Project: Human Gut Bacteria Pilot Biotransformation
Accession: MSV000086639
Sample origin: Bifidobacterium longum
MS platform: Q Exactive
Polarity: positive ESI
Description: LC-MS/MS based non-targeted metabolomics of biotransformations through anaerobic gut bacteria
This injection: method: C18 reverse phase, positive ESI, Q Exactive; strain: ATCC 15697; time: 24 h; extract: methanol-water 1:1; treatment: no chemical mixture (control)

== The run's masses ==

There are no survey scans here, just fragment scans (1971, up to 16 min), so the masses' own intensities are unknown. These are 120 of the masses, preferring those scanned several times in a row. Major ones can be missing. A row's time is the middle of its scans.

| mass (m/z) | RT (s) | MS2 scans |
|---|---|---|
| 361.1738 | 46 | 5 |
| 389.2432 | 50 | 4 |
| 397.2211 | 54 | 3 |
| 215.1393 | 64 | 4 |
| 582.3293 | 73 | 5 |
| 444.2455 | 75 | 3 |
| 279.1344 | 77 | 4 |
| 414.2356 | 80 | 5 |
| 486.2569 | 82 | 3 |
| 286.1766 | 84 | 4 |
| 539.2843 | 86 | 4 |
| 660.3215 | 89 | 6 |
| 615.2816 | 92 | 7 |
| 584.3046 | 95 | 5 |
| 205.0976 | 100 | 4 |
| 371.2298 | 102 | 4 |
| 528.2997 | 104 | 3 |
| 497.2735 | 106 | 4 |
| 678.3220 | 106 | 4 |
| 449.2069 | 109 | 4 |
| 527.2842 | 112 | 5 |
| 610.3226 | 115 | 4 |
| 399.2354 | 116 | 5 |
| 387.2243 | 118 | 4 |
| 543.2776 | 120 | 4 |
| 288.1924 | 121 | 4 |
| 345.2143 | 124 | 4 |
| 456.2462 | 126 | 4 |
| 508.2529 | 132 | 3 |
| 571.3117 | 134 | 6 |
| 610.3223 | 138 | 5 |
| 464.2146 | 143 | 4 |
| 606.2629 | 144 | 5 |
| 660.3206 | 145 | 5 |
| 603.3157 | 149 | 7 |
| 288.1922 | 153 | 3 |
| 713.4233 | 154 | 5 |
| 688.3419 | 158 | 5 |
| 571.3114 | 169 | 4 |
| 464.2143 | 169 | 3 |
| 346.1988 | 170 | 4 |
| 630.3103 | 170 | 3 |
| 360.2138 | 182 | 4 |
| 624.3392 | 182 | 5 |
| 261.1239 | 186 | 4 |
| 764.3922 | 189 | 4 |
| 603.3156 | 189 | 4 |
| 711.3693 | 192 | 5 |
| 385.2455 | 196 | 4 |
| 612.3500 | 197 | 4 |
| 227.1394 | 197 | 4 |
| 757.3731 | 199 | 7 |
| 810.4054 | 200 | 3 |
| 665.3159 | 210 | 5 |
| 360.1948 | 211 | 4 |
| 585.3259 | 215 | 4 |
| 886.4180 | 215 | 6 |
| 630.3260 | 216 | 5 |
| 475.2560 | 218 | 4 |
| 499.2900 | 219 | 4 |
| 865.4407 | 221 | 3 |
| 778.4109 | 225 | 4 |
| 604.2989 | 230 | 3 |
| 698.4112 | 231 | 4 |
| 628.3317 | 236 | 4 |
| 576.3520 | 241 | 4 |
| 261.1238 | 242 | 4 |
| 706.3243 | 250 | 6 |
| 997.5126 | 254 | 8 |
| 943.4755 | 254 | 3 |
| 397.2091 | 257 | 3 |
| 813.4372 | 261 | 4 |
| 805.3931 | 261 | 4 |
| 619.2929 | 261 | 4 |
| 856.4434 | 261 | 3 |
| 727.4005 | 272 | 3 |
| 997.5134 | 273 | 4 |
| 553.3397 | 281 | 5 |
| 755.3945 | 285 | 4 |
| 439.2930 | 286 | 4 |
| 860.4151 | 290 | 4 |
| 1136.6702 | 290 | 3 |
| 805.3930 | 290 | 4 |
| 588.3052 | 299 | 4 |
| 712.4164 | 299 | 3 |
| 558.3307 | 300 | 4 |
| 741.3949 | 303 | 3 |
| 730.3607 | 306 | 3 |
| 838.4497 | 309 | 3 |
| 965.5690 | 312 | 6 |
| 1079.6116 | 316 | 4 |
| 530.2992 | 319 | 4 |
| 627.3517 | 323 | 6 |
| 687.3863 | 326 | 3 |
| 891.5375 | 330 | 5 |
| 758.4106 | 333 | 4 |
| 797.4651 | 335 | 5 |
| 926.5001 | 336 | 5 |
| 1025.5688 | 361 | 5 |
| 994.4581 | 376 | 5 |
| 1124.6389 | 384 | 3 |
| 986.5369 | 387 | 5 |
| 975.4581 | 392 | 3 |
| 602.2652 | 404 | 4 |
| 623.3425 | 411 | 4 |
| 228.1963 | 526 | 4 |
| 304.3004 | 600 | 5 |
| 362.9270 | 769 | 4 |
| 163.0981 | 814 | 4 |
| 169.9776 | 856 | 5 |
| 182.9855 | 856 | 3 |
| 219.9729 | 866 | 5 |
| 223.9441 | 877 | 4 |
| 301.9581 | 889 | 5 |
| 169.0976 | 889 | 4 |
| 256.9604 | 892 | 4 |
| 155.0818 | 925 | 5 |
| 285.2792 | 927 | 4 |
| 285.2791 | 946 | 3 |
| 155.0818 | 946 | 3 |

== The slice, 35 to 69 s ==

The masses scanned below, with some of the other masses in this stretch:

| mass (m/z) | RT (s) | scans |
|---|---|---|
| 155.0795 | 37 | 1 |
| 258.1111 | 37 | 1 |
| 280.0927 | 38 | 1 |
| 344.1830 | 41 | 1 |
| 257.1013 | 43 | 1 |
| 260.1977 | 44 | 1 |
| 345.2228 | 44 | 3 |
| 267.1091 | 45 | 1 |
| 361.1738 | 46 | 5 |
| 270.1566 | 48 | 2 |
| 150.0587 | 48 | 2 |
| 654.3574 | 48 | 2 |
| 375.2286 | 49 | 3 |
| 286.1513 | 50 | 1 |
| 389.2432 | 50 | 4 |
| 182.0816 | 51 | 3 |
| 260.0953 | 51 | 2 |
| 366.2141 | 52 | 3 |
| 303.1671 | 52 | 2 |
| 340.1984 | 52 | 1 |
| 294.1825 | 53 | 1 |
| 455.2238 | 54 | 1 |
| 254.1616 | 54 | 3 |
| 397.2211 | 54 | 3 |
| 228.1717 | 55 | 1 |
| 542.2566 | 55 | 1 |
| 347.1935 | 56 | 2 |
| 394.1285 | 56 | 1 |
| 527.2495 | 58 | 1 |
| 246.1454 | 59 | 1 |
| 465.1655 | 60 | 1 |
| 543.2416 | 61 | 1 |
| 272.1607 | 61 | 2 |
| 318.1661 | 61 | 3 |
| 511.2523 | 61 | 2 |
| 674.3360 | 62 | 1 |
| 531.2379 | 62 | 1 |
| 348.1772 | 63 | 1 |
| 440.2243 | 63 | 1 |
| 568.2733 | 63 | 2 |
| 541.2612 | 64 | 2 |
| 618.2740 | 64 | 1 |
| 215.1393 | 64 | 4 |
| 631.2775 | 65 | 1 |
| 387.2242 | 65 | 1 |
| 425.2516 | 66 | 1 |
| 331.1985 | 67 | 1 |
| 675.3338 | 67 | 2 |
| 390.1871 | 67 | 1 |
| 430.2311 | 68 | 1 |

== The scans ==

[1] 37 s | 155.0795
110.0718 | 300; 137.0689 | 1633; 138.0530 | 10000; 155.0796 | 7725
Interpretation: Ion formula C5H12N2NaO2+; adduct and structure open. Confidence 0.99.
Annotated peaks:
- 137.0689 C5H10N2NaO+
- 138.0530 C5H9NNaO2+
- 155.0796 precursor

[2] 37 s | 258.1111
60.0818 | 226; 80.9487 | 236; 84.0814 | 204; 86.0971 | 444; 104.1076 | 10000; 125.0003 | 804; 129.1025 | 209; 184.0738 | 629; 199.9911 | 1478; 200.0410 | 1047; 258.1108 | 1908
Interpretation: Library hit: Glycero-3-phosphocholine; C8H20NO6P; [M+H]+; C[N+](C)(C)CCOP(=O)([O-])OCC(O)CO. Belongs to Lipids and lipid-like molecules > Glycerophospholipids.
Annotated peaks:
- 60.0818 C3H10N+
- 86.0971 C5H12N+
- 104.1076 C5H14NO+
- 125.0003 C2H6O4P+
- 184.0738 C5H15NO4P+
- 258.1108 precursor

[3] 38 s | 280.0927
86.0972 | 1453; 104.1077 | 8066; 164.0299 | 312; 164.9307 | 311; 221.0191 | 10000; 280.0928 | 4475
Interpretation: Appears at about the same time as scan 2, and the two masses fit one molecule, C8H20NO6P, as [M+H]+ there and [M+Na]+ here. C8H20NO6P, seen as [M+Na]+; assigned to Glycero-3-phosphocholine, C[N+](C)(C)CCOP(=O)([O-])OCC(O)CO. Confidence 0.98. Class: Glycerophospholipids.
Ranked candidates for C8H20NO6P [M+Na]+:
- Glycero-3-phosphocholine, C[N+](C)(C)CCOP(=O)([O-])OCC(O)CO, p=98%
- none of these, p=2%
Annotated peaks:
- 86.0972 C5H12N+
- 104.1077 C5H14NO+ choline
- 221.0191 C5H11NaO6P+
- 280.0928 precursor

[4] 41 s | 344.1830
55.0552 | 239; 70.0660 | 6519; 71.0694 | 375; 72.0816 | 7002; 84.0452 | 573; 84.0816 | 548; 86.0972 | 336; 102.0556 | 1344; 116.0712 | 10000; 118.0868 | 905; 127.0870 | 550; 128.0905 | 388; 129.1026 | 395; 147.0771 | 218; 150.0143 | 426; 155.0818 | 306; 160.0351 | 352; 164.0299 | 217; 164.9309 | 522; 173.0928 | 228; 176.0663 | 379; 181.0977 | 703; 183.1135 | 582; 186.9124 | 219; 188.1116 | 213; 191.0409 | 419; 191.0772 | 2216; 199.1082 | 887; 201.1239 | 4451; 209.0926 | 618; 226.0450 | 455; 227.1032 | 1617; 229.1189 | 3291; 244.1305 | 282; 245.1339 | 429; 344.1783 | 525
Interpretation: Ion C15H26N3O6+, likely [M+H]+ of C15H25N3O6; structure open. Confidence 0.88. Class: Carboxylic acids and derivatives.
Annotated peaks:
- 70.0660 C4H8N+
- 72.0816 C4H10N+
- 84.0452 C4H6NO+
- 84.0816 C5H10N+
- 102.0556 C4H8NO2+
- 116.0712 C5H10NO2+
- 118.0868 C5H12NO2+
- 127.0870 C6H11N2O+
- 181.0977 C9H13N2O2+
- 183.1135 C9H15N2O2+
- 199.1082 C9H15N2O3+
- 201.1239 C9H17N2O3+
- 209.0926 C10H13N2O3+
- 227.1032 C10H15N2O4+
- 229.1189 C10H17N2O4+

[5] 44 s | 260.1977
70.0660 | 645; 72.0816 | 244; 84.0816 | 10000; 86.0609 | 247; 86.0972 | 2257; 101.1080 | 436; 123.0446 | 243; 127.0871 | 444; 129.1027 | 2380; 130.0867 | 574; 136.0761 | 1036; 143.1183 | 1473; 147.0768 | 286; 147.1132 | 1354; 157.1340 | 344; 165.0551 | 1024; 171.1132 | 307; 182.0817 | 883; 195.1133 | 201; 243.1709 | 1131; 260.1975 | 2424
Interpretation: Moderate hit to Lysyl-Isoleucine, CCC(C)C(NC(=O)C(N)CCCCN)C(=O)O; C12H25N3O3 as [M+H]+. The formula is firmer than the structure. The isomer H-Lys-Leu-OH (CC(C)CC(NC(=O)C(N)CCCCN)C(=O)O) fits about as well. Belongs to Carboxylic acids and derivatives.
Annotated peaks:
- 70.0660 C4H8N+
- 72.0816 C4H10N+
- 84.0816 C5H10N+
- 86.0972 C5H12N+
- 101.1080 C5H13N2+
- 129.1027 C6H13N2O+
- 130.0867 C6H12NO2+
- 143.1183 C7H15N2O+
- 147.0768 C5H11N2O3+
- 147.1132 C6H15N2O2+
- 171.1132 C8H15N2O2+
- 243.1709 C12H23N2O3+
- 260.1975 precursor

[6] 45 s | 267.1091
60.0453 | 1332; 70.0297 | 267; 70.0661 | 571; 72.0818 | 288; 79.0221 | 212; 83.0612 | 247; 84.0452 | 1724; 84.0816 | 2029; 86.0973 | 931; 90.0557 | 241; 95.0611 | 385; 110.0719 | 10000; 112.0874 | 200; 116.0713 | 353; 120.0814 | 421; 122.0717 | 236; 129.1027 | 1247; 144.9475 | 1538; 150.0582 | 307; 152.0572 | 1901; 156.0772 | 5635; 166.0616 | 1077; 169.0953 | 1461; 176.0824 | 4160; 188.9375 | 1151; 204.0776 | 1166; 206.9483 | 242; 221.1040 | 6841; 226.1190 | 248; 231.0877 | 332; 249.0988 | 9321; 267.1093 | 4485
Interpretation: Ion C11H15N4O4+, likely [M+H]+ of C11H14N4O4; structure open. Confidence 0.83. Class: Carboxylic acids and derivatives.
Ranked candidates for C11H14N4O4 [M+H]+:
- O=C1CCC(C(=O)NC(Cc2cnc[nH]2)C(=O)O)N1, p=28%
- none of these, p=72%
Annotated peaks:
- 60.0453 C2H6NO+
- 70.0661 C4H8N+
- 84.0452 C4H6NO+
- 84.0816 C5H10N+
- 86.0973 C5H12N+
- 110.0719 C5H8N3+
- 120.0814 C8H10N+
- 156.0772 C6H10N3O2+
- 166.0616 C7H8N3O2+
- 176.0824 C9H10N3O+
- 204.0776 C10H10N3O2+
- 221.1040 C10H13N4O2+
- 249.0988 C11H13N4O3+
- 267.1093 precursor

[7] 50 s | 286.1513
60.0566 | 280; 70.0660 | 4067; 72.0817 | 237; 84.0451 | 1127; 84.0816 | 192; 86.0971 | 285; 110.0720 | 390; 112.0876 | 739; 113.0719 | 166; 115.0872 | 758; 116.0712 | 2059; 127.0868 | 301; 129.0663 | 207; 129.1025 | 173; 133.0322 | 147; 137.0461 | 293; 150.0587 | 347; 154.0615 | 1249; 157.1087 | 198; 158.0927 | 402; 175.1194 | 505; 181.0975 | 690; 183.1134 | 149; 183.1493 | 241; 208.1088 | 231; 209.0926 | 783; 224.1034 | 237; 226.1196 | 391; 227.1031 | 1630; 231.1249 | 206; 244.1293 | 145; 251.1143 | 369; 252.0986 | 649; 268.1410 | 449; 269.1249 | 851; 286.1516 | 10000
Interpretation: Ion C11H20N5O4+, likely [M+H]+ of C11H19N5O4; structure open. Confidence 0.90. Class: Carboxylic acids and derivatives.
Ranked candidates for C11H19N5O4 [M+H]+:
- NC(N)=NCCCC(NC(=O)C1CCC(=O)N1)C(=O)O, p=16%
- none of these, p=84%
Annotated peaks:
- 70.0660 C4H8N+
- 72.0817 C4H10N+
- 84.0451 C4H6NO+
- 84.0816 C5H10N+
- 86.0971 C5H12N+
- 110.0720 C5H8N3+
- 112.0876 C5H10N3+
- 113.0719 C5H9N2O+
- 115.0872 C5H11N2O+
- 116.0712 C5H10NO2+
- 127.0868 C6H11N2O+
- 129.0663 C5H9N2O2+
- 129.1025 C6H13N2O+
- 137.0461 C5H5N4O+
- 154.0615 C6H8N3O2+
- 157.1087 C6H13N4O+
- 158.0927 C6H12N3O2+
- 175.1194 C6H15N4O2+
- 181.0975 C9H13N2O2+
- 183.1493 C10H19N2O+
- 208.1088 C10H14N3O2+
- 209.0926 C10H13N2O3+
- 224.1034 C10H14N3O3+
- 226.1196 C10H16N3O3+
- 227.1031 C10H15N2O4+
- 251.1143 C11H15N4O3+
- 268.1410 C11H18N5O3+
- 269.1249 C11H17N4O4+
- 286.1516 precursor

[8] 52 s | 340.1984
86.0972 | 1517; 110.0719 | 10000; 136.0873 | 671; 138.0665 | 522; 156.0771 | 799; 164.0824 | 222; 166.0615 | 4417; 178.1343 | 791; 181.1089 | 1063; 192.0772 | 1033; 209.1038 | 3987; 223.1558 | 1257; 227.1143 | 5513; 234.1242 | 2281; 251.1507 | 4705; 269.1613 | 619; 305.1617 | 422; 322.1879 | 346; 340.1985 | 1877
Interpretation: Ion C15H26N5O4+, likely [M+H]+ of C15H25N5O4; structure open. Confidence 0.98. Class: Polypeptides.
Ranked candidates for C15H25N5O4 [M+H]+:
- CCC(C)C(N)C(=O)NC(Cc1cnc[nH]1)C(=O)NC(C)C(=O)O, p=46%
- CC(C)CC(N)C(=O)NC(Cc1cnc[nH]1)C(=O)NC(C)C(=O)O, p=4%
- none of these, p=50%
Annotated peaks:
- 86.0972 C5H12N+
- 110.0719 C5H8N3+
- 136.0873 C7H10N3+
- 138.0665 C6H8N3O+
- 156.0771 C6H10N3O2+
- 166.0615 C7H8N3O2+
- 178.1343 C10H16N3+
- 181.1089 C8H13N4O+
- 192.0772 C9H10N3O2+
- 209.1038 C9H13N4O2+
- 223.1558 C11H19N4O+
- 227.1143 C9H15N4O3+
- 234.1242 C12H16N3O2+
- 251.1507 C12H19N4O2+
- 269.1613 C12H21N4O3+
- 305.1617 C15H21N4O3+
- 340.1985 precursor

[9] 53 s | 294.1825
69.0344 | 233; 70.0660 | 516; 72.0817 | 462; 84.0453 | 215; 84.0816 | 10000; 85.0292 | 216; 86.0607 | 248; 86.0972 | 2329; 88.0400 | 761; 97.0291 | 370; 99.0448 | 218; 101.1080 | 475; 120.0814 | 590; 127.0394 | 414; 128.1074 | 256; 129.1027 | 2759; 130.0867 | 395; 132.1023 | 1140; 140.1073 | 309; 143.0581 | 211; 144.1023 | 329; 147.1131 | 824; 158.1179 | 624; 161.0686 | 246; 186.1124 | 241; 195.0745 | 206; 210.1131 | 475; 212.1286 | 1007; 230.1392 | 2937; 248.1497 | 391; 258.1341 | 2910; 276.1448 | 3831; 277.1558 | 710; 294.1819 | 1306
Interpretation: Ion C15H24N3O3+, likely [M+H]+ of C15H23N3O3; structure open. Confidence 0.87.
Ranked candidates for C15H23N3O3 [M+H]+:
- Lysylphenylalanine, NCCCCC(N)C(=O)NC(Cc1ccccc1)C(=O)O, p=47%
- phenylalanyllysine, NCCCCC(NC(=O)C(N)Cc1ccccc1)C(=O)O, p=6%
- none of these, p=47%
Annotated peaks:
- 70.0660 C4H8N+
- 72.0817 C4H10N+
- 84.0816 C5H10N+
- 86.0972 C5H12N+
- 88.0400 C3H6NO2+
- 101.1080 C5H13N2+
- 120.0814 C8H10N+
- 127.0394 C6H7O3+
- 129.1027 C6H13N2O+
- 132.1023 C6H14NO2+
- 147.1131 C6H15N2O2+
- 158.1179 C8H16NO2+
- 210.1131 C11H16NO3+
- 212.1286 C11H18NO3+
- 277.1558 C15H21N2O3+
- 294.1819 precursor

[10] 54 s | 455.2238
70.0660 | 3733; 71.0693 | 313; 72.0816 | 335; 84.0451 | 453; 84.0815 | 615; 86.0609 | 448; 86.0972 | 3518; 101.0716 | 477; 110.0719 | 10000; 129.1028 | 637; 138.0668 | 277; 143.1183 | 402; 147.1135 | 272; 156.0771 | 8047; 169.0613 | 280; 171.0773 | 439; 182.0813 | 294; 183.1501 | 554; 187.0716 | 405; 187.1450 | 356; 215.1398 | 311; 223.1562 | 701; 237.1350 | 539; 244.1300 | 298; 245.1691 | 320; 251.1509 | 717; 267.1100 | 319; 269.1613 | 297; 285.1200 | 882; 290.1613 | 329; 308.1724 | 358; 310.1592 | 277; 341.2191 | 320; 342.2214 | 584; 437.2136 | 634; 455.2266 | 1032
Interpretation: Ion C19H31N6O7+, likely [M+H]+ of C19H30N6O7; structure open. Confidence 0.92. Class: Polypeptides.
Ranked candidates for C19H30N6O7 [M+H]+:
- CCC(C)C(NC(=O)CNC(=O)C(N)CCC(=O)O)C(=O)NC(Cc1cnc[nH]1)C(=O)O (in silico), p=12%
- CC(C)CC(NC(=O)CNC(=O)C(N)CCC(=O)O)C(=O)NC(Cc1cnc[nH]1)C(=O)O (in silico), p=4%
- none of these, p=84%
Annotated peaks:
- 70.0660 C4H8N+
- 84.0451 C4H6NO+
- 84.0815 C5H10N+
- 86.0609 C4H8NO+
- 86.0972 C5H12N+
- 101.0716 C4H9N2O+
- 110.0719 C5H8N3+
- 129.1028 C6H13N2O+
- 143.1183 C7H15N2O+
- 156.0771 C6H10N3O2+
- 171.0773 C7H11N2O3+
- 183.1501 C10H19N2O+
- 187.0716 C7H11N2O4+
- 223.1562 C11H19N4O+
- 251.1509 C12H19N4O2+
- 285.1200 C11H17N4O5+
- 455.2266 precursor

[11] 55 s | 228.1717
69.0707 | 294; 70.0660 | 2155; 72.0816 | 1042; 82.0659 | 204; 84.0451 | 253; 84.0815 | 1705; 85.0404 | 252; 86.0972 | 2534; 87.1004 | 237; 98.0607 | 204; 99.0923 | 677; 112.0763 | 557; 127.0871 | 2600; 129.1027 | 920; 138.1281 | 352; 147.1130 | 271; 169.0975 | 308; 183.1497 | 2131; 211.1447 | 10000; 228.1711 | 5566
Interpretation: Ion C11H22N3O2+, likely [M+H]+ of C11H21N3O2; structure open. Confidence 0.89.
Ranked candidates for C11H21N3O2 [M+H]+:
- 3-(4-aminobutyl)-6-propan-2-ylpiperazine-2,5-dione, CC(C)C1NC(=O)C(CCCCN)NC1=O (in silico), p=18%
- none of these, p=82%
Annotated peaks:
- 70.0660 C4H8N+
- 72.0816 C4H10N+
- 84.0815 C5H10N+
- 86.0972 C5H12N+
- 99.0923 C5H11N2+
- 112.0763 C6H10NO+
- 127.0871 C6H11N2O+
- 129.1027 C6H13N2O+
- 183.1497 C10H19N2O+
- 211.1447 C11H19N2O2+
- 228.1711 precursor

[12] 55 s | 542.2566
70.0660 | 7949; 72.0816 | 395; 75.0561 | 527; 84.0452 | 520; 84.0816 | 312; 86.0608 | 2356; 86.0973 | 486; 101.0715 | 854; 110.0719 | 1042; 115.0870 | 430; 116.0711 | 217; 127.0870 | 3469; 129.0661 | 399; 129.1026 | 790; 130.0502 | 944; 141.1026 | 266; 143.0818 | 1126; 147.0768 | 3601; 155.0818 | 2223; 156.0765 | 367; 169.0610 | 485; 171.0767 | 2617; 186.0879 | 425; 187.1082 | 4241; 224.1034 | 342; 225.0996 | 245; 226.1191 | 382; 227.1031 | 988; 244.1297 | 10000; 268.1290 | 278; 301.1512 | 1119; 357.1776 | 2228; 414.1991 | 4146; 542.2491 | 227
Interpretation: Ion C22H36N7O9+, likely [M+H]+ of C22H35N7O9; structure open. Confidence 0.96. Class: Polypeptides.
Annotated peaks:
- 70.0660 C4H8N+
- 75.0561 C2H7N2O+
- 84.0452 C4H6NO+
- 86.0608 C4H8NO+
- 86.0973 C5H12N+
- 101.0715 C4H9N2O+
- 110.0719 C5H8N3+
- 115.0870 C5H11N2O+
- 127.0870 C6H11N2O+
- 129.1026 C6H13N2O+
- 130.0502 C5H8NO3+
- 143.0818 C6H11N2O2+
- 147.0768 C5H11N2O3+
- 155.0818 C7H11N2O2+
- 169.0610 C7H9N2O3+
- 171.0767 C7H11N2O3+
- 186.0879 C7H12N3O3+
- 187.1082 C8H15N2O3+
- 227.1031 C10H15N2O4+
- 244.1297 C10H18N3O4+
- 357.1776 C15H25N4O6+
- 414.1991 C17H28N5O7+

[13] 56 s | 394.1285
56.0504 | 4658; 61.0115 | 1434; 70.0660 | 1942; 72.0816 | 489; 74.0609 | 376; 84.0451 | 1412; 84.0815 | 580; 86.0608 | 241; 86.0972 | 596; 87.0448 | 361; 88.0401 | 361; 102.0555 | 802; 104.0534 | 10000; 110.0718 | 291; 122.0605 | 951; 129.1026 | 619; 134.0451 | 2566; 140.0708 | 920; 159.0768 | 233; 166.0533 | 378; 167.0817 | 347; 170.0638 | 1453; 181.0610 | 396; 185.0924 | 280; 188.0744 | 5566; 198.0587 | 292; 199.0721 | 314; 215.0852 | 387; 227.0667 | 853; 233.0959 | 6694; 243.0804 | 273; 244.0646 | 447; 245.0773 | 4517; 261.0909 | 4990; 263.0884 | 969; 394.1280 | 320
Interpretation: Ion C14H24N3O8S+, likely [M+H]+ of C14H23N3O8S; structure open. Confidence 0.98.
Ranked candidates for C14H23N3O8S [M+H]+:
- Met-Glu-Asp, CSCCC(N)C(=O)NC(CCC(=O)O)C(=O)NC(CC(=O)O)C(=O)O, p=47%
- none of these, p=53%
Annotated peaks:
- 56.0504 C3H6N+
- 61.0115 C2H5S+
- 70.0660 C4H8N+
- 72.0816 C4H10N+
- 84.0451 C4H6NO+
- 84.0815 C5H10N+
- 86.0972 C5H12N+
- 102.0555 C4H8NO2+
- 104.0534 C4H10NS+
- 122.0605 C7H8NO+
- 129.1026 C6H13N2O+
- 134.0451 C4H8NO4+
- 140.0708 C7H10NO2+
- 170.0638 C8H12NOS+
- 188.0744 C8H14NO2S+
- 227.0667 C9H11N2O5+
- 233.0959 C9H17N2O3S+
- 244.0646 C10H14NO4S+
- 245.0773 C9H13N2O6+
- 261.0909 C10H17N2O4S+
- 263.0884 C9H15N2O7+
- 394.1280 precursor

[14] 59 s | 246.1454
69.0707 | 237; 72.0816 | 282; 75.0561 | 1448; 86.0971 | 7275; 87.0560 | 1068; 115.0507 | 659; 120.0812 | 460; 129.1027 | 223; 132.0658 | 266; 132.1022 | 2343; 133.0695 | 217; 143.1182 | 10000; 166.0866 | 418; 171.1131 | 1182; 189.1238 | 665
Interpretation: Ion formula C10H20N3O4+; adduct and structure open. Confidence 1.00. Class: Carboxylic acids and derivatives. May be an in-source fragment.
Annotated peaks:
- 75.0561 C2H7N2O+
- 86.0971 C5H12N+
- 87.0560 C3H7N2O+
- 115.0507 C4H7N2O2+
- 120.0812 C8H10N+
- 132.1022 C6H14NO2+
- 143.1182 C7H15N2O+
- 166.0866 C9H12NO2+
- 171.1131 C8H15N2O2+
- 189.1238 C8H17N2O3+

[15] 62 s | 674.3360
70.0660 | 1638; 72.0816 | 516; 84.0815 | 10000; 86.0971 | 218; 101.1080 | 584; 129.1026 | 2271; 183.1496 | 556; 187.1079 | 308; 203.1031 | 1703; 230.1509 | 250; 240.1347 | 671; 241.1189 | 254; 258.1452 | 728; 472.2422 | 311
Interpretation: Ion C28H48N7O12+, likely [M+H]+ of C28H47N7O12; structure open. Confidence 0.94. Class: Carboxylic acids and derivatives.
Ranked candidates for C28H47N7O12 [M+H]+:
- CC(C)C(NC(=O)C(CC(=O)O)NC(=O)C(CCC(=O)O)NC(=O)C(N)CCCCN)C(=O)N1CCCC1C(=O)NC(CO)C(=O)O (in silico), p=10%
- none of these, p=90%
Annotated peaks:
- 70.0660 C4H8N+
- 72.0816 C4H10N+
- 84.0815 C5H10N+
- 101.1080 C5H13N2+
- 129.1026 C6H13N2O+
- 183.1496 C10H19N2O+
- 203.1031 C8H15N2O4+
- 240.1347 C11H18N3O3+
- 258.1452 C11H20N3O4+

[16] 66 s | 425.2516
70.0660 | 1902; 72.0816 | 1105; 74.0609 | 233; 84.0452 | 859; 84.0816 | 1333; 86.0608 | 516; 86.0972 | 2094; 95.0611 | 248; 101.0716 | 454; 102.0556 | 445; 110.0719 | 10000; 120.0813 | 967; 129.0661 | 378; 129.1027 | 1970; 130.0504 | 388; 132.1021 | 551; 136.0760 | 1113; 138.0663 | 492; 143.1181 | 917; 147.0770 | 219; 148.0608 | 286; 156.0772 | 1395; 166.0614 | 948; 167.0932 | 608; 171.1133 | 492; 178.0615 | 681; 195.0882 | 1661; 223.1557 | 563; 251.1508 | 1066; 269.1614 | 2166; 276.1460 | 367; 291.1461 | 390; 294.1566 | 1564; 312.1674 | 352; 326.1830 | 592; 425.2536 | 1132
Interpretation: Ion C19H33N6O5+, likely [M+H]+ of C19H32N6O5; structure open. Confidence 0.98. Class: Polypeptides.
Ranked candidates for C19H32N6O5 [M+H]+:
- CCC(C)C(NC(=O)C(Cc1cnc[nH]1)NC(=O)CNC(=O)C(N)C(C)C)C(=O)O (in silico), p=6%
- CC(C)CC(NC(=O)C(Cc1cnc[nH]1)NC(=O)CNC(=O)C(N)C(C)C)C(=O)O (in silico), p=4%
- none of these, p=90%
Annotated peaks:
- 70.0660 C4H8N+
- 72.0816 C4H10N+
- 84.0452 C4H6NO+
- 84.0816 C5H10N+
- 86.0608 C4H8NO+
- 86.0972 C5H12N+
- 101.0716 C4H9N2O+
- 102.0556 C4H8NO2+
- 110.0719 C5H8N3+
- 120.0813 C8H10N+
- 129.1027 C6H13N2O+
- 132.1021 C6H14NO2+
- 136.0760 C8H10NO+
- 138.0663 C6H8N3O+
- 143.1181 C7H15N2O+
- 156.0772 C6H10N3O2+
- 166.0614 C7H8N3O2+
- 167.0932 C7H11N4O+
- 171.1133 C8H15N2O2+
- 178.0615 C8H8N3O2+
- 195.0882 C8H11N4O2+
- 251.1508 C12H19N4O2+
- 269.1614 C12H21N4O3+
- 294.1566 C13H20N5O3+
- 326.1830 C14H24N5O4+
- 425.2536 precursor

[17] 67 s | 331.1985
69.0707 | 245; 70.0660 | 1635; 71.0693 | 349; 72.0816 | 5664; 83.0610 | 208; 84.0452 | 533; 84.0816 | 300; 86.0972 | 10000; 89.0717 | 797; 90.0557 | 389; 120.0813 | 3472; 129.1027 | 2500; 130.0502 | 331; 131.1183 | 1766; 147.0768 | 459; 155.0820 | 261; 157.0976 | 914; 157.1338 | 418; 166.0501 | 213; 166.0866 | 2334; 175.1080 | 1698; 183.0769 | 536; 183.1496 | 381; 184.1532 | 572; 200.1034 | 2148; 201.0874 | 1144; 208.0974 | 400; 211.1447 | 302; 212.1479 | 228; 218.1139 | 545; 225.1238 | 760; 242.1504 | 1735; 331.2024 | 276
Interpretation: Ion C14H27N4O5+, likely [M+H]+ of C14H26N4O5; structure open. Confidence 0.95.
Annotated peaks:
- 70.0660 C4H8N+
- 72.0816 C4H10N+
- 84.0452 C4H6NO+
- 86.0972 C5H12N+
- 89.0717 C3H9N2O+
- 120.0813 C8H10N+
- 129.1027 C6H13N2O+
- 131.1183 C6H15N2O+
- 147.0768 C5H11N2O3+
- 157.0976 C7H13N2O2+
- 157.1338 C8H17N2O+
- 166.0866 C9H12NO2+
- 175.1080 C7H15N2O3+
- 183.0769 C8H11N2O3+
- 200.1034 C8H14N3O3+
- 201.0874 C8H13N2O4+
- 208.0974 C11H14NO3+
- 218.1139 C8H16N3O4+
- 225.1238 C11H17N2O3+
- 242.1504 C11H20N3O3+
- 331.2024 precursor

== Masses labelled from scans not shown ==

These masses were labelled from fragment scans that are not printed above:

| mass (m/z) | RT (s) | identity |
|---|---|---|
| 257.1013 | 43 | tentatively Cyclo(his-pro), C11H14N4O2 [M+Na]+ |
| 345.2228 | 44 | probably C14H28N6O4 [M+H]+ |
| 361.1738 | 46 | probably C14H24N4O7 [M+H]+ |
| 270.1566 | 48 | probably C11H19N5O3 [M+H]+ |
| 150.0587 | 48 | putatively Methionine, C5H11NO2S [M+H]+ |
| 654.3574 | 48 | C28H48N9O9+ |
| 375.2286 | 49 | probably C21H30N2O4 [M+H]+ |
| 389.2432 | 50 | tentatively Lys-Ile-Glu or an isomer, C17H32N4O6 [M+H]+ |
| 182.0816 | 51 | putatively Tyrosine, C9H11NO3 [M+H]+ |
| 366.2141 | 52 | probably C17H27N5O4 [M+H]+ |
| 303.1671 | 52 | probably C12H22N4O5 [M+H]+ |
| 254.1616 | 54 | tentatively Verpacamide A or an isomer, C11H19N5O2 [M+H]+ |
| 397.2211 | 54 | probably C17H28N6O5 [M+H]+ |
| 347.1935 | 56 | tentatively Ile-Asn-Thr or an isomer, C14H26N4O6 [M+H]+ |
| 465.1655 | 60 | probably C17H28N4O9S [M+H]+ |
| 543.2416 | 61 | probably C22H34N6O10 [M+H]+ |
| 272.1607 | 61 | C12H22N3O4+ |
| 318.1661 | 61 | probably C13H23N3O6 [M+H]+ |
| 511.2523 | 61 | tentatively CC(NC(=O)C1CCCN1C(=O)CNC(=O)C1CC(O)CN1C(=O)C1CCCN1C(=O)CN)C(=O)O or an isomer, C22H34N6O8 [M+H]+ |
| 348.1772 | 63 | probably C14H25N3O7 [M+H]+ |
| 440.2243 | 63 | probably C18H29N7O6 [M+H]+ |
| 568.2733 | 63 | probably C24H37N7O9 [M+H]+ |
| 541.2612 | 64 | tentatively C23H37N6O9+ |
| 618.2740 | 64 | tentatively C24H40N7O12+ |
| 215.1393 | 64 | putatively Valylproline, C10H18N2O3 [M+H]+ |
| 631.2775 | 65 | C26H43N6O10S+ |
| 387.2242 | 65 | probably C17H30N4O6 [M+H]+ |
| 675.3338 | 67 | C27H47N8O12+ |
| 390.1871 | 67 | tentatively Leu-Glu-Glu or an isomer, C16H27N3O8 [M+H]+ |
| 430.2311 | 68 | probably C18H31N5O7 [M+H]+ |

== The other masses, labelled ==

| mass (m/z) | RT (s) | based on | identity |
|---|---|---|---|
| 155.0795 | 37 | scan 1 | C5H12N2NaO2+ |
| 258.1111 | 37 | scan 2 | putatively Glycero-3-phosphocholine, C8H20NO6P [M+H]+ |
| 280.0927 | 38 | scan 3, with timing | probably [M+Na]+ of the molecule that gives 258.1111 (putatively Glycero-3-phosphocholine) |
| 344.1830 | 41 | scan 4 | probably C15H25N3O6 [M+H]+ |
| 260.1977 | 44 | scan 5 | tentatively Lysyl-Isoleucine or an isomer, C12H25N3O3 [M+H]+ |
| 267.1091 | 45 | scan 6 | probably C11H14N4O4 [M+H]+ |
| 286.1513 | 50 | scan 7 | probably C11H19N5O4 [M+H]+ |
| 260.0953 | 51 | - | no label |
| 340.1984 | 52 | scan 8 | probably C15H25N5O4 [M+H]+ |
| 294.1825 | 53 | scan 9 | probably C15H23N3O3 [M+H]+ |
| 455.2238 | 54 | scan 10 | probably C19H30N6O7 [M+H]+ |
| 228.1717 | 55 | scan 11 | probably C11H21N3O2 [M+H]+ |
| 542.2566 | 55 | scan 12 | probably C22H35N7O9 [M+H]+ |
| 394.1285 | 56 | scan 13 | probably C14H23N3O8S [M+H]+ |
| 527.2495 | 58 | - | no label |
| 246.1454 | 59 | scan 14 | C10H20N3O4+ |
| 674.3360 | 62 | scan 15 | probably C28H47N7O12 [M+H]+ |
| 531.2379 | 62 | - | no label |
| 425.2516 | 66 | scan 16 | probably C19H32N6O5 [M+H]+ |
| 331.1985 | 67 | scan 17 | probably C14H26N4O5 [M+H]+ |

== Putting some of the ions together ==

- At 37 s, 2 masses probably come from one molecule, putatively Glycero-3-phosphocholine (C8H20NO6P): 258.1111 [M+H]+ and 280.0927 [M+Na]+.